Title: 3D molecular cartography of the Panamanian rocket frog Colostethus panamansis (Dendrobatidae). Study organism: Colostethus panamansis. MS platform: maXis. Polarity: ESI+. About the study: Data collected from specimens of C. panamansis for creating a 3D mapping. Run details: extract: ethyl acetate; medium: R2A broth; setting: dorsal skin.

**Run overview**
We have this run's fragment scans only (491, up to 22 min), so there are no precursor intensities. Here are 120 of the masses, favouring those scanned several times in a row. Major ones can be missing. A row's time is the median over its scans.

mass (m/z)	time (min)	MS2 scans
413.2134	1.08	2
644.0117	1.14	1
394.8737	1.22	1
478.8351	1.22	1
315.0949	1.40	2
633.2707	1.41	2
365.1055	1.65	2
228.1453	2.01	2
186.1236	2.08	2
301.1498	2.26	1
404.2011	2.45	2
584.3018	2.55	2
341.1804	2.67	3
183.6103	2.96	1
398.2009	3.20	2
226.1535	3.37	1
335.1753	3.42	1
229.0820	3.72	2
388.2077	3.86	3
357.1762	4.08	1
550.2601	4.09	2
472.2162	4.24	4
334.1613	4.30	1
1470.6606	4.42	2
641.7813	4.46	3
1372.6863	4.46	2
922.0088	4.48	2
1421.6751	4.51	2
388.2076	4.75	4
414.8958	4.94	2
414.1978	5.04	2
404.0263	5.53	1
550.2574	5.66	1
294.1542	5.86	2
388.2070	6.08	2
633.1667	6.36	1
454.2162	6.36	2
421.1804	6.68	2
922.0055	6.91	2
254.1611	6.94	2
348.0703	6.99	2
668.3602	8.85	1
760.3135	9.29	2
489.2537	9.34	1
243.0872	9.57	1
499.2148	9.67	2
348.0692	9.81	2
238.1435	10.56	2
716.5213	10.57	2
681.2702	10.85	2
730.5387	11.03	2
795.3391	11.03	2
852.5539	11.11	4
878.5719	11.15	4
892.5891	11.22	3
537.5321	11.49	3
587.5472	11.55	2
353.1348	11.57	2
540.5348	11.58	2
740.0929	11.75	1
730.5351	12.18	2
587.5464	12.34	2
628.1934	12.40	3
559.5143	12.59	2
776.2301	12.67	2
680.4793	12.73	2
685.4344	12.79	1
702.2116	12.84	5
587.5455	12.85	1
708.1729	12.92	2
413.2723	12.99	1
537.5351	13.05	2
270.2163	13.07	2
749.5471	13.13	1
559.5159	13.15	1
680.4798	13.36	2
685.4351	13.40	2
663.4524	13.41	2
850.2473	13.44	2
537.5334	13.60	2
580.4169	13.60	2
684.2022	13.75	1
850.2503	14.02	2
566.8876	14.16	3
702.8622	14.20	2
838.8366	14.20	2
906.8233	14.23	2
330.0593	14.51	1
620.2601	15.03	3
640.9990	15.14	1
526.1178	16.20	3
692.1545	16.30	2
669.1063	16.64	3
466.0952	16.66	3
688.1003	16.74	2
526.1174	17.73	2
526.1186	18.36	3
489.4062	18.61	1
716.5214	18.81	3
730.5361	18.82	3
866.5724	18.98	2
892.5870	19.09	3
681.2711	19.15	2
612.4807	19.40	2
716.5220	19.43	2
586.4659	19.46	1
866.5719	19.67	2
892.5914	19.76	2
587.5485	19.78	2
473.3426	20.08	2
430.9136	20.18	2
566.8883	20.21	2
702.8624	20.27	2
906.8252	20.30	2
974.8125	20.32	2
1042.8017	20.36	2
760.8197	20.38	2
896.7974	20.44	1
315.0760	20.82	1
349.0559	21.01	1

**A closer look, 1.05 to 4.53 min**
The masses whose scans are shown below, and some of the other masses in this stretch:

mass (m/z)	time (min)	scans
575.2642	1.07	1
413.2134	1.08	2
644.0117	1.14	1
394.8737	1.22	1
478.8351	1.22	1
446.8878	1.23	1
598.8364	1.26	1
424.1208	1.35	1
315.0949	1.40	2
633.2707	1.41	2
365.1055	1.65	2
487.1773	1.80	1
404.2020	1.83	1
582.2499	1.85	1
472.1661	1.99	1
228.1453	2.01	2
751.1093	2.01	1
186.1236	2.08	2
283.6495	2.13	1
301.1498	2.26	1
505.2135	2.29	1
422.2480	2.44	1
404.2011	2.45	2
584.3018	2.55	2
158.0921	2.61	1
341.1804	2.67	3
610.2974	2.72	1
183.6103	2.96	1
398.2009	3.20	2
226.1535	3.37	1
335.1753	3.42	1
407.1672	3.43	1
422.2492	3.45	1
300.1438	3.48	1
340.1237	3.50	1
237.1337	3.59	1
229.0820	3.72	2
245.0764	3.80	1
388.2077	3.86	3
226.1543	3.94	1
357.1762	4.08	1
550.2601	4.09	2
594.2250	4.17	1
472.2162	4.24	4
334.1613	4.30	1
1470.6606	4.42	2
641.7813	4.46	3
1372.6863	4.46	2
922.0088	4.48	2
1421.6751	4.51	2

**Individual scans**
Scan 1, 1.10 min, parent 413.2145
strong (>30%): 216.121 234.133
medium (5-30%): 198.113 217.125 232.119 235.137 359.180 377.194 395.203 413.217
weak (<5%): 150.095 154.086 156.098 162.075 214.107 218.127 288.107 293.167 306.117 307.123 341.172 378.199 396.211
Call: C16H33N2O10+; most likely C16H32N2O10 as [M+H]+. No structure assigned.
Peaks: 413.217 C16H33N2O10+ (precursor); 395.203 C16H31N2O9+ loss of H2O; 377.194 C16H29N2O8+ loss of 2 H2O; 359.180 C16H27N2O7+ loss of 3 H2O; 234.133 C10H20NO5+; 232.119 C10H18NO5+; 216.121 C10H18NO4+; 198.113 C10H16NO3+; 162.075 C6H12NO4+
Structure candidates for C16H32N2O10 [M+H]+, most likely first: O=C(CNCCCCNCC(=O)C(O)C(O)C(O)CO)C(O)C(O)C(O)CO (in silico): 0.06; OC1COC(O)(CNCCCCNCC2(O)OCC(O)C(O)C2O)C(O)C1O (in silico): 0.05; not listed: 0.89

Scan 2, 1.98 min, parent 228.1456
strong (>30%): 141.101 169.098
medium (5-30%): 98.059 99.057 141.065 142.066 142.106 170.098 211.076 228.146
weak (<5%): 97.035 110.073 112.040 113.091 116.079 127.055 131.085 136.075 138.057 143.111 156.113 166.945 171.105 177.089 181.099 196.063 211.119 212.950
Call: C9H18N5O2+; most likely C9H17N5O2 as [M+H]+. No structure assigned.
Peaks: 228.146 C9H18N5O2+ (precursor); 169.098 C8H13N2O2+ loss of CH5N3; 141.065 C6H9N2O2+ loss of C3H9N3; 99.057 C4H7N2O+
Structure candidates for C9H17N5O2 [M+H]+, most likely first: CC1NC(=O)C(CCCNC(=N)N)NC1=O (in silico): 0.15; not listed: 0.85

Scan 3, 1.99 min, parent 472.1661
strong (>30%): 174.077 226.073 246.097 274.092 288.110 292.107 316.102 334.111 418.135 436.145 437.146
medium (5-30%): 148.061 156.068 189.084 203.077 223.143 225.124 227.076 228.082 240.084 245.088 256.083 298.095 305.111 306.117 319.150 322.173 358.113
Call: Tentative composition C17H30NO14+.
Peaks: 436.145 C17H26NO12+ loss of 2 H2O; 418.135 C17H24NO11+ loss of 3 H2O; 358.113 C15H20NO9+; 334.111 C13H20NO9+; 306.117 C12H20NO8+; 288.110 C12H18NO7+; 274.092 C11H16NO7+; 256.083 C11H14NO6+; 246.097 C10H16NO6+; 245.088 C7H17O9+; 227.076 C7H15O8+; 226.073 C10H12NO5+; 174.077 C7H12NO4+; 148.061 C5H10NO4+
Structure candidates for C17H29NO14 [M+H]+, most likely first: Glycan 6-Sialylgalactose, CC(=O)NC1C(O)CC(OCC(O)C(O)C(O)C(O)C=O)(C(=O)O)OC1C(O)C(O)CO: 0.18; CC(=O)NC1C(O)CC(OC2C(O)C(O)OC(CO)C2O)(C(=O)O)OC1C(O)C(O)CO: 0.15; CC(=O)NC1C(O)CC(OC2OC(CO)C(O)C(O)C2O)(C(=O)O)OC1C(O)C(O)CO: 0.04; CC(=O)NC1C(O)CC(OC(C(O)C=O)C(O)C(O)CO)(C(=O)O)OC1C(O)C(O)CO: 0.04; not listed: 0.59

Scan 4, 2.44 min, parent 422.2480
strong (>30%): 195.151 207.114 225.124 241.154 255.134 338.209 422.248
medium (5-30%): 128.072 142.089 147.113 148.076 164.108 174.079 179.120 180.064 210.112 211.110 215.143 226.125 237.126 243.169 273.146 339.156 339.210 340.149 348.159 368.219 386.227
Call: Precursor loses 2 H2O to 386.227, 3 H2O to 368.219.

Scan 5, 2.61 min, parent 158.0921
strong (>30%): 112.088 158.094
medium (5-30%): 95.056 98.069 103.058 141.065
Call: C6H12N3O2+; most likely C6H11N3O2 as [M+H]+. No structure assigned.
Peaks: 158.094 C6H12N3O2+ (precursor); 141.065 C6H9N2O2+ loss of NH3; 112.088 C5H10N3+ loss of CH2O2
Structure candidates for C6H11N3O2 [M+H]+, most likely first: 2-amino-5-(cyanoamino)pentanoic acid, N#CNCCCC(N)C(=O)O: 0.44; 2-amino-3-(2,3-dihydro-1H-imidazol-4-yl)propanoic acid, NC(CC1=CNCN1)C(=O)O: 0.08; not listed: 0.48

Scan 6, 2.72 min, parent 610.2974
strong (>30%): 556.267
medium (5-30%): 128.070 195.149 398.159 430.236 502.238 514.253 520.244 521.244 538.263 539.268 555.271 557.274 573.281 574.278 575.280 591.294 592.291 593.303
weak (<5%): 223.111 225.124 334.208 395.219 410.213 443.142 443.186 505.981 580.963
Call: Precursor loses H2O to 592.291, 2 H2O to 574.278, 3 H2O to 556.267. Tentative formulas, best first: C27H49NO12P+, score 0.08.

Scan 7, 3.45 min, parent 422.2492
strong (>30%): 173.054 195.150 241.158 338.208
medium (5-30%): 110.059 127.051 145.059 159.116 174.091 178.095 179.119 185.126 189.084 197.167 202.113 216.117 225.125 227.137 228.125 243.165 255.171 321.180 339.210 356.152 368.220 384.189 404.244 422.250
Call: Precursor loses 3 H2O to 368.220. Small ions: 145.059 C5H9N2O3+.

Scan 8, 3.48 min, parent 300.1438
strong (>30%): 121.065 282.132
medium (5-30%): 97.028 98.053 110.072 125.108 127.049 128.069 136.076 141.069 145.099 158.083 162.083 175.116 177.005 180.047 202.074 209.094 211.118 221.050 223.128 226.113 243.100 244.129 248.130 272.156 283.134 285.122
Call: Precursor loses H2O to 282.132. Small ions: 125.108 C7H13N2+. Tentative formulas, best first: C13H19N5NaO2+, score 0.15.

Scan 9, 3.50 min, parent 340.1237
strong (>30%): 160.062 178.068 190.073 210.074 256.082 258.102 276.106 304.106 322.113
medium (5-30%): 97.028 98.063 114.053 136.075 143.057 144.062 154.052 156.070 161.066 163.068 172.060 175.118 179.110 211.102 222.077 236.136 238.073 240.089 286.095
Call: C12H22NO10+; most likely C12H21NO10 as [M+H]+. No structure assigned.
Peaks: 322.113 C12H20NO9+ loss of H2O; 304.106 C12H18NO8+ loss of 2 H2O; 286.095 C12H16NO7+ loss of 3 H2O; 276.106 C11H18NO7+ loss of CH2O2 + H2O; 256.082 C11H14NO6+; 240.089 C11H14NO5+; 238.073 C11H12NO5+; 222.077 C11H12NO4+; 210.074 C10H12NO4+; 172.060 C7H10NO4+; 160.062 C6H10NO4+; 136.075 C8H10NO+; 97.028 C5H5O2+

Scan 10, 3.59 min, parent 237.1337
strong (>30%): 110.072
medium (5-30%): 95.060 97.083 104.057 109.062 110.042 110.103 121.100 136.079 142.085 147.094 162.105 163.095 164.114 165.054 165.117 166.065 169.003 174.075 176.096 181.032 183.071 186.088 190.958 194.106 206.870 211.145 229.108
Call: Tentative formulas, best first: C10H21O6+, score 0.10.

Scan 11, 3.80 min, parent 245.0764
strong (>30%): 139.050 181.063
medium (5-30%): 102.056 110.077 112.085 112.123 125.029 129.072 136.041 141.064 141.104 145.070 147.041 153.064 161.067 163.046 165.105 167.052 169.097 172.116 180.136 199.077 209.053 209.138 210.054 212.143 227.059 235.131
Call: Tentative composition C9H13N2O6+. This scan alone may not settle the call.
Peaks: 181.063 C8H9N2O3+ loss of CH2O2 + H2O; 153.064 C7H9N2O2+ loss of C2H4O4; 147.041 C4H7N2O4+ loss of C5H6O2; 141.064 C6H9N2O2+; 139.050 C6H7N2O2+; 136.041 C7H6NO2+; 102.056 C4H8NO2+
Structure candidates for C9H12N2O6 [M+H]+, most likely first: Pseudouridine, O=c1[nH]cc(C2OC(CO)C(O)C2O)c(=O)[nH]1: 0.18; not listed: 0.82

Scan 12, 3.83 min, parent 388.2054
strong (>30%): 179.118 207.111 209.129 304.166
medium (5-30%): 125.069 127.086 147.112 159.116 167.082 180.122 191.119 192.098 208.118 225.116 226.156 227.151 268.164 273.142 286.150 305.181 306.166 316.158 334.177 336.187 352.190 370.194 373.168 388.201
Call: Small ions: 147.112 C6H15N2O2+. Tentative formulas, best first: C17H30N3O7+, score 0.20.

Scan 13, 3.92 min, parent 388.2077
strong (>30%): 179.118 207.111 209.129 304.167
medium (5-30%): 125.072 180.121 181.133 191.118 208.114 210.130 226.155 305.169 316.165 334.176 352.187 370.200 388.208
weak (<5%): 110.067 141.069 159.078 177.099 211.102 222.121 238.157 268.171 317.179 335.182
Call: Precursor loses 3 H2O to 334.176. Tentative formulas, best first: C17H30N3O7+, score 0.46.

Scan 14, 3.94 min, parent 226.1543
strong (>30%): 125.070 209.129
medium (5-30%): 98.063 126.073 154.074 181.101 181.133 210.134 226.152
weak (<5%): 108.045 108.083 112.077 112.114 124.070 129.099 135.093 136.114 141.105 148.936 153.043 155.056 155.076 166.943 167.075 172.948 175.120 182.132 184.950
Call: C11H20N3O2+; most likely C11H19N3O2 as [M+H]+. No structure assigned.
Peaks: 209.129 C11H17N2O2+ loss of NH3; 181.133 C10H17N2O+ loss of CH3NO; 125.070 C6H9N2O+
Structure candidates for C11H19N3O2 [M+H]+, most likely first: NCCCCC1NC(=O)C2CCCN2C1=O: 0.39; not listed: 0.61

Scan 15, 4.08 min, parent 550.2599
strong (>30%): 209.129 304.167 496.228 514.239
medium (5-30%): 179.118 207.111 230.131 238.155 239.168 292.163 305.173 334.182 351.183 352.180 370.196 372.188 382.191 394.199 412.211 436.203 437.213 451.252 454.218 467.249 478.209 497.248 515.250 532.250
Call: Precursor loses H2O to 532.250, 2 H2O to 514.239, 3 H2O to 496.228, C6H12O6 to 370.196. Tentative formulas, best first: C27H40N3O7S+, score 0.22.

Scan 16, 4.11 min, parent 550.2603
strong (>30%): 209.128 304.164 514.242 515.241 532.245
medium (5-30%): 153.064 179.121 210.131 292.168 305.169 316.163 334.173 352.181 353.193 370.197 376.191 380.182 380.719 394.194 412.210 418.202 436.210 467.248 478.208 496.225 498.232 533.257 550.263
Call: Precursor loses H2O to 532.245, 2 H2O to 514.242, 3 H2O to 496.225, C6H12O6 to 370.197.

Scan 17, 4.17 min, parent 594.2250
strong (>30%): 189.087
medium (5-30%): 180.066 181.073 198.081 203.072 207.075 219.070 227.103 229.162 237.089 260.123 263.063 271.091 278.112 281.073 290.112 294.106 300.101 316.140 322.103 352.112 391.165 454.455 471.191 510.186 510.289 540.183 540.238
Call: Not annotated.

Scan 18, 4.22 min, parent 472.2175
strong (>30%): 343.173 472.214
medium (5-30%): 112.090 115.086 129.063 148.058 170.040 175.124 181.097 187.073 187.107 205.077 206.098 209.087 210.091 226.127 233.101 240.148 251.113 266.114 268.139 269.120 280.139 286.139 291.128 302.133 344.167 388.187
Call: Precursor loses C5H7NO3 to 343.173. Small ions: 115.086 C5H11N2O+.

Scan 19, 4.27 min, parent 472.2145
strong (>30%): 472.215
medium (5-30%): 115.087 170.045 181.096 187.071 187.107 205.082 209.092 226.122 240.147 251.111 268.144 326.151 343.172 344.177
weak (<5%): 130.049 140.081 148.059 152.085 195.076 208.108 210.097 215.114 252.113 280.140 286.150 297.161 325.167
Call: Precursor loses C5H7NO3 to 343.172. Small ions: 115.087 C5H11N2O+.

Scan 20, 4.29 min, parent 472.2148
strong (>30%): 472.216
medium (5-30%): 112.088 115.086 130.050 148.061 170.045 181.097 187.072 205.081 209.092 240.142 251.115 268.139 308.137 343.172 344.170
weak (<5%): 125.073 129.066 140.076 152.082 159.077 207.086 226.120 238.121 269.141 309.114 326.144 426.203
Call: Precursor loses C5H7NO3 to 343.172. Small ions: 115.086 C5H11N2O+. Tentative formulas, best first: C17H34N3O12+, score 0.09.

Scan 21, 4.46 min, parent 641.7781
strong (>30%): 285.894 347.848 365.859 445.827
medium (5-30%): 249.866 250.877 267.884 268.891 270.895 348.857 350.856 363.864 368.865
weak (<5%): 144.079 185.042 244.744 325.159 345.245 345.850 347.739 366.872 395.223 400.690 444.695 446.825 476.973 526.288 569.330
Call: Likely inorganic or metal-containing ion.

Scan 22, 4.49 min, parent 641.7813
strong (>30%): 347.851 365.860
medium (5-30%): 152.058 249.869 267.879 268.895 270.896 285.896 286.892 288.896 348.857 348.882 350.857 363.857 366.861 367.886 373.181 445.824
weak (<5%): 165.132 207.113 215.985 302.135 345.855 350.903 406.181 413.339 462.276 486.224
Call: Likely inorganic or metal-containing ion.

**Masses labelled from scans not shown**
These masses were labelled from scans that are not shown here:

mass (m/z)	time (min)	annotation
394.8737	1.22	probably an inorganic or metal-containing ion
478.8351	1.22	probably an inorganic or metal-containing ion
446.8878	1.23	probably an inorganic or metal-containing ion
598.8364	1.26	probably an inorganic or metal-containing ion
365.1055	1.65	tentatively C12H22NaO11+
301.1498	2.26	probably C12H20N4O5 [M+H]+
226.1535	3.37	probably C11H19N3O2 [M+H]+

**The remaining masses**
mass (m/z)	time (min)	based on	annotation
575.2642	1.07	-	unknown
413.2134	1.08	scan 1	probably C16H32N2O10 [M+H]+
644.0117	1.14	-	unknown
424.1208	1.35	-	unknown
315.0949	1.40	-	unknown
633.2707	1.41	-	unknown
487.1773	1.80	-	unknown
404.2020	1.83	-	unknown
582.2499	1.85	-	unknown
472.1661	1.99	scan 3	tentatively C17H30NO14+
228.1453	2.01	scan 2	probably C9H17N5O2 [M+H]+
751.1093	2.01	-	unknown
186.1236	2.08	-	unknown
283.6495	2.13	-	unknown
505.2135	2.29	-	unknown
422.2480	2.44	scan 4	unknown
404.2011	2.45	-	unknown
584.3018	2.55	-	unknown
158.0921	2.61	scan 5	probably C6H11N3O2 [M+H]+
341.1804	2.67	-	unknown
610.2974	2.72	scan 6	unknown
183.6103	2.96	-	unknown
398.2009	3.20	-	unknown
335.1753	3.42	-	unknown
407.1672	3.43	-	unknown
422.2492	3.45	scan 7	unknown
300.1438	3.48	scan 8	unknown
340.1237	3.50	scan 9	probably C12H21NO10 [M+H]+
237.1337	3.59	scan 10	unknown
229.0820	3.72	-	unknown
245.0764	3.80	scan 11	tentatively C9H13N2O6+
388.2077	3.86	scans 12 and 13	unknown
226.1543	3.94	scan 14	probably C11H19N3O2 [M+H]+
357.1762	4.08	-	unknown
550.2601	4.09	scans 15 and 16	unknown
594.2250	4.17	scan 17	unknown
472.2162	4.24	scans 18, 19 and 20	unknown
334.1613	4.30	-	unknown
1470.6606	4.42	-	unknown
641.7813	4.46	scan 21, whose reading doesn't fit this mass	unknown
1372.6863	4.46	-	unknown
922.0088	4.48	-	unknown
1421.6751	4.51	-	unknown